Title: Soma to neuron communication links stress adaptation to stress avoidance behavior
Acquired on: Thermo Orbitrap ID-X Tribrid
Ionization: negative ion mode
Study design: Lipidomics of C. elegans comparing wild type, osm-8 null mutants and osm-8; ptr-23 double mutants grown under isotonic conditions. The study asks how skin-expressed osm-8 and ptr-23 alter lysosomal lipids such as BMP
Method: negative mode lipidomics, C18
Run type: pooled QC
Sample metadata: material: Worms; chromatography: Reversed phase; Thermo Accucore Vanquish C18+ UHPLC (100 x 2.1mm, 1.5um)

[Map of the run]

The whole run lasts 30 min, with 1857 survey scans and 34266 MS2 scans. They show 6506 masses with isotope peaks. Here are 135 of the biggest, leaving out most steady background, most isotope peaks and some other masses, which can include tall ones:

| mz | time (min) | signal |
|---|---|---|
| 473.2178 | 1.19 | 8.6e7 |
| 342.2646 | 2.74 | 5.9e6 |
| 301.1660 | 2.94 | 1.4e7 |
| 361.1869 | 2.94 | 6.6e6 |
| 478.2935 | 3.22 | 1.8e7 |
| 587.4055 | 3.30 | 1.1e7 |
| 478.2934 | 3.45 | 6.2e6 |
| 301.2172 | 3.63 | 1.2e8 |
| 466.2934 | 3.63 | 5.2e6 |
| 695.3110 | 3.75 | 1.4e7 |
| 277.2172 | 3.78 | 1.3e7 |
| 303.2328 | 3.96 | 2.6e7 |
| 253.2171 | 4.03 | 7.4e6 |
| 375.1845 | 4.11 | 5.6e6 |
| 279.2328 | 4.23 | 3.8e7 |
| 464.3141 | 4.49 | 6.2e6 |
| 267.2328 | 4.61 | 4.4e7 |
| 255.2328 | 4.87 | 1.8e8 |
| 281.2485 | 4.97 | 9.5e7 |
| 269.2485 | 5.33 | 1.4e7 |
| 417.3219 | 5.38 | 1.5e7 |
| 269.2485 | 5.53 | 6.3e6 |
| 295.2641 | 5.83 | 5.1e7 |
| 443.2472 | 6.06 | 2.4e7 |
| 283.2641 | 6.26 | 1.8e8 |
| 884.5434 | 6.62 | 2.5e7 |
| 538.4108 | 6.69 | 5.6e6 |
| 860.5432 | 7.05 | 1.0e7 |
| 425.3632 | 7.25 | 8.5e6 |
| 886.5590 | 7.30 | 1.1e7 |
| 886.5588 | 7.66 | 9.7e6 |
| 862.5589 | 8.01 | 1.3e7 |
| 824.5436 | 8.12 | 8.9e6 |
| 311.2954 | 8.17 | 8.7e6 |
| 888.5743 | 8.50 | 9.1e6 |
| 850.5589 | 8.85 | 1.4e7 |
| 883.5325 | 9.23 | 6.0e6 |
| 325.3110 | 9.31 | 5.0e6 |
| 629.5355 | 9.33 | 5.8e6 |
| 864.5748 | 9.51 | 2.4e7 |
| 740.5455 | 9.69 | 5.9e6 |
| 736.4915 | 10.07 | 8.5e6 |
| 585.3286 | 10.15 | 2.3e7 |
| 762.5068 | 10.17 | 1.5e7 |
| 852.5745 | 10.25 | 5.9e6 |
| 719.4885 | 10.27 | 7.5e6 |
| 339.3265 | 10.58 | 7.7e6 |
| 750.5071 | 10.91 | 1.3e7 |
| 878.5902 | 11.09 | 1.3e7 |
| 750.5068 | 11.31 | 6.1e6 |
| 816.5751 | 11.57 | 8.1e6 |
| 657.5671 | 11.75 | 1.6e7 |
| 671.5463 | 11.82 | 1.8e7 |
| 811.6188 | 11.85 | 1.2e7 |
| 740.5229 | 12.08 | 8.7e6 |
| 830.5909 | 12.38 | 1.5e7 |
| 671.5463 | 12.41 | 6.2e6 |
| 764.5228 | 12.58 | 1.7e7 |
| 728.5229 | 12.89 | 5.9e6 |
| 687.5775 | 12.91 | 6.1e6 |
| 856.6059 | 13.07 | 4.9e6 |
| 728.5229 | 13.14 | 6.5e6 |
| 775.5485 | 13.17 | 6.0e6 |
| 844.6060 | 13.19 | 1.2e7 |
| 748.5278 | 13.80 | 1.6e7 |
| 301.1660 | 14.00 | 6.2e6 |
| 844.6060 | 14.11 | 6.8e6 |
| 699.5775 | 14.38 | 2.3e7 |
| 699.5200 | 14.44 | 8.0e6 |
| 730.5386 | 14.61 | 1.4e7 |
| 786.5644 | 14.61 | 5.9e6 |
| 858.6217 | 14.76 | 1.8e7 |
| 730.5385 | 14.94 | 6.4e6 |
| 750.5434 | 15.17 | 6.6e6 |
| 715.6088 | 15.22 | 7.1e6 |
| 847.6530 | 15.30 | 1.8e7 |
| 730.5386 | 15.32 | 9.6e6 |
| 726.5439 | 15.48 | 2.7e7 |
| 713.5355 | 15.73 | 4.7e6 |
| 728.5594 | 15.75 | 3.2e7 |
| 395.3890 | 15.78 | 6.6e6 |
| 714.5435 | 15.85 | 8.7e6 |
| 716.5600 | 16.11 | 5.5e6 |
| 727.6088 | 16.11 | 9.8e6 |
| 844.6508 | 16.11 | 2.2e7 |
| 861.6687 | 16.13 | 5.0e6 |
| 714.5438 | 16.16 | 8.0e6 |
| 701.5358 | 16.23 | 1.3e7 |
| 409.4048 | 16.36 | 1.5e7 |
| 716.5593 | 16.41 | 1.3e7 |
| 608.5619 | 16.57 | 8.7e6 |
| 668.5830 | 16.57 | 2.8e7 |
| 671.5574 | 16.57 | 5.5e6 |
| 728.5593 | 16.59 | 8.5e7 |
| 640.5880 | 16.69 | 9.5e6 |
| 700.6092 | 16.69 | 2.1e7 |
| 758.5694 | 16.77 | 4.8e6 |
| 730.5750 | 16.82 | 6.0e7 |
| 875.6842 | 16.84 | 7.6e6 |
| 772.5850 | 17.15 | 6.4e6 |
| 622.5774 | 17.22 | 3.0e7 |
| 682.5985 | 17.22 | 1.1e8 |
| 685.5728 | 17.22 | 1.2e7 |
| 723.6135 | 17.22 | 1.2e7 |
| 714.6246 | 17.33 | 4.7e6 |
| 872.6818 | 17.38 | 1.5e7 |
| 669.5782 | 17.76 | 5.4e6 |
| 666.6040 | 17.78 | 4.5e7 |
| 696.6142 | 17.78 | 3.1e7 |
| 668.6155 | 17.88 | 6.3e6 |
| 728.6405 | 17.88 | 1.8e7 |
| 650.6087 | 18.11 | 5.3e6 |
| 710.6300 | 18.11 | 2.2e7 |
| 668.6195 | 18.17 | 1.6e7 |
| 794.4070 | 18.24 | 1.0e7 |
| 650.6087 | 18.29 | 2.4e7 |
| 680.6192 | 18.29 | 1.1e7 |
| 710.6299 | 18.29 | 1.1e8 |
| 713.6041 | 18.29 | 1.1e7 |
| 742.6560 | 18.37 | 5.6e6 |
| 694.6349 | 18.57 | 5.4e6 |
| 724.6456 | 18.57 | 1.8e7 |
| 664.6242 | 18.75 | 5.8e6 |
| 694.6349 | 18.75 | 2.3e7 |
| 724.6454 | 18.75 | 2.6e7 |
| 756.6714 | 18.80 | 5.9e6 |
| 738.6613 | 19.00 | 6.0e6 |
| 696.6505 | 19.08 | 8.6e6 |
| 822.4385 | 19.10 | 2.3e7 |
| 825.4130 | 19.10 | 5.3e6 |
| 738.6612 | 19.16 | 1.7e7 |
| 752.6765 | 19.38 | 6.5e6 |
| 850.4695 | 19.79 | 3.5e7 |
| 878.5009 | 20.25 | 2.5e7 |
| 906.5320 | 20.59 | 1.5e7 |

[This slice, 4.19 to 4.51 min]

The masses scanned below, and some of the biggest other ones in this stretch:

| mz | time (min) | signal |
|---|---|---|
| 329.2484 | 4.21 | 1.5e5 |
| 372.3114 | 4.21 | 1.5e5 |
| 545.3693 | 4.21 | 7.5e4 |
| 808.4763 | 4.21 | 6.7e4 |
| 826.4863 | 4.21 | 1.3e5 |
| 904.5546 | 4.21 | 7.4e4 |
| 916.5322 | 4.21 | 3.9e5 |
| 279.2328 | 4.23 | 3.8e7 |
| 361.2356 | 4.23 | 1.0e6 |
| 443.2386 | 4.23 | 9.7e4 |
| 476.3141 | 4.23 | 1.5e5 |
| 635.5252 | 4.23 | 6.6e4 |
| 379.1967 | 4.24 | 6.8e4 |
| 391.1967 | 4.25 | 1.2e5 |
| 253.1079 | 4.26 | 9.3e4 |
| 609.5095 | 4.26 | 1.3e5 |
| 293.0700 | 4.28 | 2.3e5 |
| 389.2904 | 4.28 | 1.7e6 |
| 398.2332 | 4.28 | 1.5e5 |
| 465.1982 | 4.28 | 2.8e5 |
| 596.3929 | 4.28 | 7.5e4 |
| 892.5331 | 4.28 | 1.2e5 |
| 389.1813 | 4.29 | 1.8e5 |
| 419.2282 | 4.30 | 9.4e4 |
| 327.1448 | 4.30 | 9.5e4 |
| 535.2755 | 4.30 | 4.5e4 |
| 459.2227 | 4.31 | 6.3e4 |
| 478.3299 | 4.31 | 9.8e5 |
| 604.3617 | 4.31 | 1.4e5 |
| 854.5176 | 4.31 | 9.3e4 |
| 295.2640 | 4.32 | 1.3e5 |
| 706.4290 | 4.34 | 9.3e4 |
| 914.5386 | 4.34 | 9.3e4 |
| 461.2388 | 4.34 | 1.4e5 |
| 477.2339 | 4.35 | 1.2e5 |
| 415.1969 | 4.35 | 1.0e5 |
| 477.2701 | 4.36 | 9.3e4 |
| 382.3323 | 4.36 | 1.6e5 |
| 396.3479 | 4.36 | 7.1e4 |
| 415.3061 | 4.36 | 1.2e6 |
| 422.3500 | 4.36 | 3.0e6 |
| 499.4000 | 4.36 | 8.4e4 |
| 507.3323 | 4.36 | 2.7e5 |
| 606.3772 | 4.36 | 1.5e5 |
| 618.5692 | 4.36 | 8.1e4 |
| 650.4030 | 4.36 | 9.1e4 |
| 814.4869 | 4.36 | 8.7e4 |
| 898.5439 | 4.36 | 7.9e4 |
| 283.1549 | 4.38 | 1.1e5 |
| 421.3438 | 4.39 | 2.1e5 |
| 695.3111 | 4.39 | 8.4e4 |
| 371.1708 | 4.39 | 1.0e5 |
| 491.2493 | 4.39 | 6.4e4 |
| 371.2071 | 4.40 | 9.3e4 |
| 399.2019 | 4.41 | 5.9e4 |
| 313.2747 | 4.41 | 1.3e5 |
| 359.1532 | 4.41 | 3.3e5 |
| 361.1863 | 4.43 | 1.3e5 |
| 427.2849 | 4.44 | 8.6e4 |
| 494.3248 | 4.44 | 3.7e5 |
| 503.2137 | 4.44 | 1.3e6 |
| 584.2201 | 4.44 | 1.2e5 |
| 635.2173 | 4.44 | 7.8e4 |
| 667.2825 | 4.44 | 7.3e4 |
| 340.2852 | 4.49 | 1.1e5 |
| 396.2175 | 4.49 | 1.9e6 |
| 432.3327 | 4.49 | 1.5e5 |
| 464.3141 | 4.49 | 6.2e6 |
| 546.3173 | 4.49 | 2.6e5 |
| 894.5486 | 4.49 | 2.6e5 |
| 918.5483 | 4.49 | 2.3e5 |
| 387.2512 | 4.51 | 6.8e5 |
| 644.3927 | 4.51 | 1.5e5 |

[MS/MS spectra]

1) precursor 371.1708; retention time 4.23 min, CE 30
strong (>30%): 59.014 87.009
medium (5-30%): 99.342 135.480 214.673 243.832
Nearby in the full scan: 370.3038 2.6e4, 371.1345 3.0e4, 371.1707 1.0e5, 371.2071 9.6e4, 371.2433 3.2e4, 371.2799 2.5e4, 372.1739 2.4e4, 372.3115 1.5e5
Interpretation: Best ion formula, uncertain: C18H27O8-. (p = 0.88) The spectrum may be mixed.
Peaks: 59.014: C2H3O2- | 87.009: C3H3O3-

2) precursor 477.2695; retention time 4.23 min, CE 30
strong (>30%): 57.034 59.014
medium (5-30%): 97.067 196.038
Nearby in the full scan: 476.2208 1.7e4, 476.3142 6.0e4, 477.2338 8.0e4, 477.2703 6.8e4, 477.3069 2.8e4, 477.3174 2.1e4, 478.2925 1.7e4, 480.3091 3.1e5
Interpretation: Best ion formula, uncertain: C23H41O10-. This ion alone may not settle the call. (p = 0.57) The spectrum may be mixed.
Peaks: 57.034: C3H5O- | 59.014: C2H3O2- | 97.067: C6H9O- | 196.038: C9H8O5-•

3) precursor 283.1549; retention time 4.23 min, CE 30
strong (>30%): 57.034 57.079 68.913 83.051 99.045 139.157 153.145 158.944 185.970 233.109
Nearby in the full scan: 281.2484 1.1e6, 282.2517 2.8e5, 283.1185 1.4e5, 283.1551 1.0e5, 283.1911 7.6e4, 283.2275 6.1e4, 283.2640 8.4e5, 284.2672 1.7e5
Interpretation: Best ion formula, uncertain: C15H23O5-. The spectrum may be mixed.

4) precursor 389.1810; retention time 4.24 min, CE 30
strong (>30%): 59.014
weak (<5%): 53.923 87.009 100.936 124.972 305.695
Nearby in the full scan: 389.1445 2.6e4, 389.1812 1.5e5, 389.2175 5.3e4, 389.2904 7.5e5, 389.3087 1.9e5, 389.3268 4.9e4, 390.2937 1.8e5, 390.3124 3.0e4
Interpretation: Best ion formula, uncertain: C18H29O9-. (p = 0.67) The spectrum may be mixed.
Peaks: 59.014: C2H3O2-

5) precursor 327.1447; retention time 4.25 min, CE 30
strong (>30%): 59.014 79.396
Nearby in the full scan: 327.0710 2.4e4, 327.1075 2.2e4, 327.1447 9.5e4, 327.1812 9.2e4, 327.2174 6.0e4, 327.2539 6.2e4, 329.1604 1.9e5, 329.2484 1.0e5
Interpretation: Ion formula C16H23O7-; adduct and structure open. A better scan would help confirm this. (p = 0.92) The spectrum may be mixed.
Peaks: 59.014: C2H3O2-

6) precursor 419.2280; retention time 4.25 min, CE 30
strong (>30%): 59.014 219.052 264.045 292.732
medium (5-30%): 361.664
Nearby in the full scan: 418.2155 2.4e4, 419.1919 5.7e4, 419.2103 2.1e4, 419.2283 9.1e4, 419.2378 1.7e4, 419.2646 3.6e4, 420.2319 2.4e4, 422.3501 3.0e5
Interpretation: Best ion formula, uncertain: C20H35O9-. A better scan would help confirm this. The spectrum may be mixed.

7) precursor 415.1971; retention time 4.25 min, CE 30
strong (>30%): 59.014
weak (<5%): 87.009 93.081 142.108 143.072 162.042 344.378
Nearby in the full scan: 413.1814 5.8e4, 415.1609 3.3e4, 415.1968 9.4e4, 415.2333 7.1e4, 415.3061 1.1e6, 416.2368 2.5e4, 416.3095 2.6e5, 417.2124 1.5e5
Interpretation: Best ion formula, uncertain: C20H31O9-. (p = 0.71) The spectrum may be mixed.
Peaks: 59.014: C2H3O2-

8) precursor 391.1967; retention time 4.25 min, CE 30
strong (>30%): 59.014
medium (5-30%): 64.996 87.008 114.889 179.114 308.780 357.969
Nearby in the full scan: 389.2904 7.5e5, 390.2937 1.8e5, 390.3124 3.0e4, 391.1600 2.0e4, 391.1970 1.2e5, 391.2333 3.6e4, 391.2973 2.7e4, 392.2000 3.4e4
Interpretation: Best ion formula, uncertain: C18H31O9-. A better scan would help confirm this. (p = 0.87).
Peaks: 59.014: C2H3O2- | 87.008: C3H3O3-

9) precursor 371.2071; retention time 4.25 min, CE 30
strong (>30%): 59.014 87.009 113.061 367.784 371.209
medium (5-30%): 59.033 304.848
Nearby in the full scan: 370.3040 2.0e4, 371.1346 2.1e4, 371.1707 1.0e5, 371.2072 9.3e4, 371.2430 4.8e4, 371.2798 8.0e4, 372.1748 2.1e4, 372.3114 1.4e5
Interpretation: Ion formula C19H31O7-; adduct and structure open. A better scan would help confirm this. (p = 0.94) The spectrum may be mixed.
Peaks: 59.014: C2H3O2- | 87.009: C3H3O3- | 113.061: C6H9O2- | 371.209: C19H31O7- (precursor)

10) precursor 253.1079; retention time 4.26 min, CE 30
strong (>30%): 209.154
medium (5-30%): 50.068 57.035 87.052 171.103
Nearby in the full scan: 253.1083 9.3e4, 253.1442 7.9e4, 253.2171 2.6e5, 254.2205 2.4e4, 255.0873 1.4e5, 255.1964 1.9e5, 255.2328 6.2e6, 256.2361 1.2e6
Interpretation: Best ion formula, uncertain: C13H17O5-. This ion alone may not settle the call. The spectrum may be mixed.

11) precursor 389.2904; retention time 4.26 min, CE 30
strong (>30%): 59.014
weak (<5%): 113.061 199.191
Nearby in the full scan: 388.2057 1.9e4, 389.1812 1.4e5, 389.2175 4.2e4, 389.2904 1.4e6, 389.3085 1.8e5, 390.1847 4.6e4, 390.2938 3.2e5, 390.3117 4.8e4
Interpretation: Ion formula C21H41O6-; adduct and structure open. (p = 0.97).
Peaks: 59.014: C2H3O2-

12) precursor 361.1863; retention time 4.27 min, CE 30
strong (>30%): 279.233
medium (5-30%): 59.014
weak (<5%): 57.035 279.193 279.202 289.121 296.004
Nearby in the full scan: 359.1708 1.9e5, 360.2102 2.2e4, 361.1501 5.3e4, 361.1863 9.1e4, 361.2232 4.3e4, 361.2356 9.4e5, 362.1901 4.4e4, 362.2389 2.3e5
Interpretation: Not annotated. The spectrum may be mixed.

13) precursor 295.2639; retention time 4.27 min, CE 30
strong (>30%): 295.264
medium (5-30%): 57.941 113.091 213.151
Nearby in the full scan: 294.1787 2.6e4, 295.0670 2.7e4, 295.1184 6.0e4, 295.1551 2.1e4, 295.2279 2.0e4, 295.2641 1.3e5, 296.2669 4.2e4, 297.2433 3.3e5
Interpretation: Best ion formula, uncertain: C19H35O2-. A better scan would help confirm this. The spectrum may be mixed.

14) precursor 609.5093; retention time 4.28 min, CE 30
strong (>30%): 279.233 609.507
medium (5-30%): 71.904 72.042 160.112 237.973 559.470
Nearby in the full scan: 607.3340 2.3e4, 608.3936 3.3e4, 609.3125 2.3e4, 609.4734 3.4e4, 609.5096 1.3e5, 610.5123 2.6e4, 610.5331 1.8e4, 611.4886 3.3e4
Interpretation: Best ion formula, uncertain: C37H69O6-.
Peaks: 279.233: C18H31O2- | 609.507: C37H69O6- (precursor)

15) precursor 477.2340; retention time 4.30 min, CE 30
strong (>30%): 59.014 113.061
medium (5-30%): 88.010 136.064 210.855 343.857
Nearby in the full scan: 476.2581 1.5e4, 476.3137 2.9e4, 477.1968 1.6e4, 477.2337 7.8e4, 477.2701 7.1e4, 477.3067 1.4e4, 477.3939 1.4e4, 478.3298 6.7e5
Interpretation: Best ion formula, uncertain: C22H37O11-. A better scan would help confirm this. (p = 0.84) The spectrum may be mixed.
Peaks: 59.014: C2H3O2- | 113.061: C6H9O2-

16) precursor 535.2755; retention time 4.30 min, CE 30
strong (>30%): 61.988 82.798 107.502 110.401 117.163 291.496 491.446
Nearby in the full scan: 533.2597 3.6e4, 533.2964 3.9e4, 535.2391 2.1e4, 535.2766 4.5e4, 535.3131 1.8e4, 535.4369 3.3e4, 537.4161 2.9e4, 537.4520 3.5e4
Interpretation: Best ion formula, uncertain: C25H43O12-. This ion alone may not settle the call. Some main peaks are unassigned, so the spectrum may be mixed. The spectrum may be mixed.

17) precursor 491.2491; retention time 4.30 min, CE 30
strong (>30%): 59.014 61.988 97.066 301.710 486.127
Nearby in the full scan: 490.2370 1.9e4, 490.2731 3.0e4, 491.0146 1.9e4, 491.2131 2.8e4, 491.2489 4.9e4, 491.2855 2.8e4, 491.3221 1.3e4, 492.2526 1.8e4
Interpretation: Best ion formula, uncertain: C23H39O11-. A better scan would help confirm this. (p = 0.78) The spectrum may be mixed.
Peaks: 59.014: C2H3O2- | 97.066: C6H9O-

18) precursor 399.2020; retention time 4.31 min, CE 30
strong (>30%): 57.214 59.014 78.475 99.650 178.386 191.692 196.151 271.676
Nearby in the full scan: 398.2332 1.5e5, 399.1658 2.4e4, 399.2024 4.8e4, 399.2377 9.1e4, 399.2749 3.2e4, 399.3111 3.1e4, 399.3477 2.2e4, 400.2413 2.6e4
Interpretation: Best ion formula, uncertain: C20H31O8-. A better scan would help confirm this. Some main peaks are unassigned, so the spectrum may be mixed. The spectrum may be mixed.

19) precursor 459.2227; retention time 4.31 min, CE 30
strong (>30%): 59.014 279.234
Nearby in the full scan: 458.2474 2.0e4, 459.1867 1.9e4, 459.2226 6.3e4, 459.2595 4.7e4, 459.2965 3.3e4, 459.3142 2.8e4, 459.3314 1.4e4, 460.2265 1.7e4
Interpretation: Best ion formula, uncertain: C22H35O10-. This ion alone may not settle the call. (p = 0.71) The spectrum may be mixed.
Peaks: 59.014: C2H3O2- | 279.234: C18H31O2- loss of C4H4O8

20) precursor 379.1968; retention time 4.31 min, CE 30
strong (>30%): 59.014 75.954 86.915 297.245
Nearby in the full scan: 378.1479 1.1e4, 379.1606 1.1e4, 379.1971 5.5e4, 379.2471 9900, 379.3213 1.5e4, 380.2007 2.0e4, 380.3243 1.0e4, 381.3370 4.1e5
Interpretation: Best ion formula, uncertain: C17H31O9-. A better scan would help confirm this. Some main peaks are unassigned, so the spectrum may be mixed.

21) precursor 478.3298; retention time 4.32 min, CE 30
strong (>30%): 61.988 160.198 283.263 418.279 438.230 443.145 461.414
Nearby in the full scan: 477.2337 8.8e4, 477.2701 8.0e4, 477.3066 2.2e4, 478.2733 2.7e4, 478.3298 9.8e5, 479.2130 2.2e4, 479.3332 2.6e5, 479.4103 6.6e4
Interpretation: Best ion formula, uncertain: C24H49NO6P-. A better scan would help confirm this. Some main peaks are unassigned, so the spectrum may be mixed.

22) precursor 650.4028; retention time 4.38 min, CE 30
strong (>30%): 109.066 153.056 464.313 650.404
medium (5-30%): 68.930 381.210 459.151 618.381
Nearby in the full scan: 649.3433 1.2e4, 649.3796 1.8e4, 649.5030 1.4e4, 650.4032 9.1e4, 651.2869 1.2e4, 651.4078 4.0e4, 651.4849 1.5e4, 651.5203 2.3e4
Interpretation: No confident match or formula.

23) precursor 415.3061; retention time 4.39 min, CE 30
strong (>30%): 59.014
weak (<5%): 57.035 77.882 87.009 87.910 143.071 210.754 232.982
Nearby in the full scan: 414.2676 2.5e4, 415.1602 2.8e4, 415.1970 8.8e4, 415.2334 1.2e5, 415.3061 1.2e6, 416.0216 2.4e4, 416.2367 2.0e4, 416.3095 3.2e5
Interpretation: Ion formula C23H43O6-; adduct and structure open. (p = 0.99). Class: Fatty Acyls.
Peaks: 59.014: C2H3O2-

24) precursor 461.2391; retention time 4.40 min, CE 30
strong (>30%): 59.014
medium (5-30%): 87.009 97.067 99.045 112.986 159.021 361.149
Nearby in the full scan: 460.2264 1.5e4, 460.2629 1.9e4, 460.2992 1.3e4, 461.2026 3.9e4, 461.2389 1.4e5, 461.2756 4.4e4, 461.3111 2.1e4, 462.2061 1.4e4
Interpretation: Ion formula C22H37O10-; adduct and structure open. (p = 0.96).
Peaks: 59.014: C2H3O2- | 87.009: C3H3O3- | 97.067: C6H9O- | 99.045: C5H7O2-

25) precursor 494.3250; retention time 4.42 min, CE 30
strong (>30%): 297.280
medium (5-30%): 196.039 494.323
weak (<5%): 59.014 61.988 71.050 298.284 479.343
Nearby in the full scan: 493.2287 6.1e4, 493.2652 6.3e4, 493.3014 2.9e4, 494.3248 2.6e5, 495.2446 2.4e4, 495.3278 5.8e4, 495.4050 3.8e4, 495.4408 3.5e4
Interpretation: Level 3: LPE 19:0 | C24H50NO7P | [M-H]-.
Peaks: 59.014: C2H3O2- | 196.039: C5H11NO5P- | 297.280: C19H37O2- loss of C5H12NO5P | 494.323: C24H49NO7P- (precursor)

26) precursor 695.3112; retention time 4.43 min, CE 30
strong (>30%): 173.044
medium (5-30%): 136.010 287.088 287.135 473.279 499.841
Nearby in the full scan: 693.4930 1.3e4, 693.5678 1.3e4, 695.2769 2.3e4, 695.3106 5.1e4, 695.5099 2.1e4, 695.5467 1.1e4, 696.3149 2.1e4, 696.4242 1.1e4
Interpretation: Ranked ion formulas (unconfirmed): C42H45F2N2O3S-, score 0.50; C39H46F3N2O4S-, score 0.33. The spectrum may be mixed.

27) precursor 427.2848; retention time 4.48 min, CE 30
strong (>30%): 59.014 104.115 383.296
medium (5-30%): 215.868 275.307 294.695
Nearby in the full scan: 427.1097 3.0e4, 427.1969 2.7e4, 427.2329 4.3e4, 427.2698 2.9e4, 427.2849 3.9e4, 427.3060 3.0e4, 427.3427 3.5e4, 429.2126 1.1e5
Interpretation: Ion formula C27H39O4-; adduct and structure open. (p = 0.96).
Candidates for C27H40O4 [M-H]-, with the chance of each: CC(=O)OC1CC2C3(C)CCCC(C)(C)C3CCC2(C)C2CC=C(C=O)C(C=O)C12C 0.13 | none of these 0.87
Peaks: 59.014: C2H3O2- | 383.296: C26H39O2- loss of CO2

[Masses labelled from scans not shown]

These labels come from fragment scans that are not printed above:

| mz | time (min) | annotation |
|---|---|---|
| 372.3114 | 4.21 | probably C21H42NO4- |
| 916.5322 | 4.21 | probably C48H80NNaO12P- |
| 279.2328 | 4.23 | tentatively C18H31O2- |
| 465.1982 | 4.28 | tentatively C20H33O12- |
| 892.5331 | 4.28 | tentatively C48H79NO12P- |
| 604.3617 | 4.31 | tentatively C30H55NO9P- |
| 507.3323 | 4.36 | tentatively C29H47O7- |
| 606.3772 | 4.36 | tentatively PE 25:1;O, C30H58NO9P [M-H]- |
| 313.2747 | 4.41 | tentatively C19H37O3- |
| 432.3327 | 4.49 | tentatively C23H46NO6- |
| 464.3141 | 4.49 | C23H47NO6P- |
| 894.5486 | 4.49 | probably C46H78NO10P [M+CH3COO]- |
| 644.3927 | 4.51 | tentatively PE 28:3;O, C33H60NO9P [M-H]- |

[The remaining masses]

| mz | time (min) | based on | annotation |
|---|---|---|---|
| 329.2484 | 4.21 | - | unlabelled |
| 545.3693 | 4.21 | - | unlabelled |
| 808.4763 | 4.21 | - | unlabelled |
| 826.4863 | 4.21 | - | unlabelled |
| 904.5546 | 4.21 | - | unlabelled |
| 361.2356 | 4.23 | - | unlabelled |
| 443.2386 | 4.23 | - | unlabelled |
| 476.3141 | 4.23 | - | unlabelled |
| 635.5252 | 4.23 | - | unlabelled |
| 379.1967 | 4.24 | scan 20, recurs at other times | tentatively C17H31O9- (the spectrum may be mixed) (perhaps background, or a peak's tail) |
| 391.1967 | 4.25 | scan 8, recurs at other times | tentatively C18H31O9- (perhaps background, or a peak's tail) |
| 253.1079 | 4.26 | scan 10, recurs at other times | tentatively C13H17O5- (the spectrum may be mixed) (perhaps background, or a peak's tail) |
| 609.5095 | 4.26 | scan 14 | tentatively C37H69O6- |
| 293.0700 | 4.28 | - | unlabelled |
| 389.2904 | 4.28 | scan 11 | C21H41O6- |
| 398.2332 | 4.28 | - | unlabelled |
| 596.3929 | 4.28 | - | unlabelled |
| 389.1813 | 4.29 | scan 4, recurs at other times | tentatively C18H29O9- (the spectrum may be mixed) (perhaps background, or a peak's tail) |
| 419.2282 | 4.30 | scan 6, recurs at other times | tentatively C20H35O9- (the spectrum may be mixed) (perhaps background, or a peak's tail) |
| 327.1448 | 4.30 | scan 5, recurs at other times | probably C16H23O7- (the spectrum may be mixed) (perhaps background, or a peak's tail) |
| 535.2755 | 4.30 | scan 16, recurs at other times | tentatively C25H43O12- (the spectrum may be mixed) (perhaps background, or a peak's tail) |
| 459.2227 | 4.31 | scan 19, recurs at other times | tentatively C22H35O10- (the spectrum may be mixed) (perhaps background, or a peak's tail) |
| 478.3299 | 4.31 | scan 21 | tentatively C24H49NO6P- (the spectrum may be mixed) |
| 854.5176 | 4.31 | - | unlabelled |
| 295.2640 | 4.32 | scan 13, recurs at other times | tentatively C19H35O2- (the spectrum may be mixed) (perhaps background, or a peak's tail) |
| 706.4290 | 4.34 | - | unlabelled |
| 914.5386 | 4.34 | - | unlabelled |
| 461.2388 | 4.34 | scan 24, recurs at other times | C22H37O10- (perhaps background, or a peak's tail) |
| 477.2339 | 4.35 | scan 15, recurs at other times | tentatively C22H37O11- (the spectrum may be mixed) (perhaps background, or a peak's tail) |
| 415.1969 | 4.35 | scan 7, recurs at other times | tentatively C20H31O9- (the spectrum may be mixed) (perhaps background, or a peak's tail) |
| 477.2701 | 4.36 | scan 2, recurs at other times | tentatively C23H41O10- (the spectrum may be mixed) (perhaps background, or a peak's tail) |
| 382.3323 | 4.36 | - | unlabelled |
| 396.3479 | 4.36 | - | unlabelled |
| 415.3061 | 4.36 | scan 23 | C23H43O6- |
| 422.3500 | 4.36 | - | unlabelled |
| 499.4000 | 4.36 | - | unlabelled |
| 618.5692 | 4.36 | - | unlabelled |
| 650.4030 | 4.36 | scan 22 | unlabelled |
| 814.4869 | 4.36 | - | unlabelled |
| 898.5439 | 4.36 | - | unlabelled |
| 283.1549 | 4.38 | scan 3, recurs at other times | tentatively C15H23O5- (the spectrum may be mixed) (perhaps background, or a peak's tail) |
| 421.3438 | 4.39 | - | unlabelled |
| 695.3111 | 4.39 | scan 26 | unlabelled |
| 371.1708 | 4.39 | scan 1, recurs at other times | tentatively C18H27O8- (the spectrum may be mixed) (perhaps background, or a peak's tail) |
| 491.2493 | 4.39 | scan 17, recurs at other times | tentatively C23H39O11- (the spectrum may be mixed) (perhaps background, or a peak's tail) |
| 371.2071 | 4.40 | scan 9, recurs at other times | probably C19H31O7- (the spectrum may be mixed) (perhaps background, or a peak's tail) |
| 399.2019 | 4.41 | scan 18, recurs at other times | tentatively C20H31O8- (the spectrum may be mixed) (perhaps background, or a peak's tail) |
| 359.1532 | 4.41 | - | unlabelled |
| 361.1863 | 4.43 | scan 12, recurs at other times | unlabelled (perhaps background, or a peak's tail) |
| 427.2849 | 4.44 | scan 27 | C27H39O4- |
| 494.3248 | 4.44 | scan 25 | LPE 19:0, C24H50NO7P [M-H]- |
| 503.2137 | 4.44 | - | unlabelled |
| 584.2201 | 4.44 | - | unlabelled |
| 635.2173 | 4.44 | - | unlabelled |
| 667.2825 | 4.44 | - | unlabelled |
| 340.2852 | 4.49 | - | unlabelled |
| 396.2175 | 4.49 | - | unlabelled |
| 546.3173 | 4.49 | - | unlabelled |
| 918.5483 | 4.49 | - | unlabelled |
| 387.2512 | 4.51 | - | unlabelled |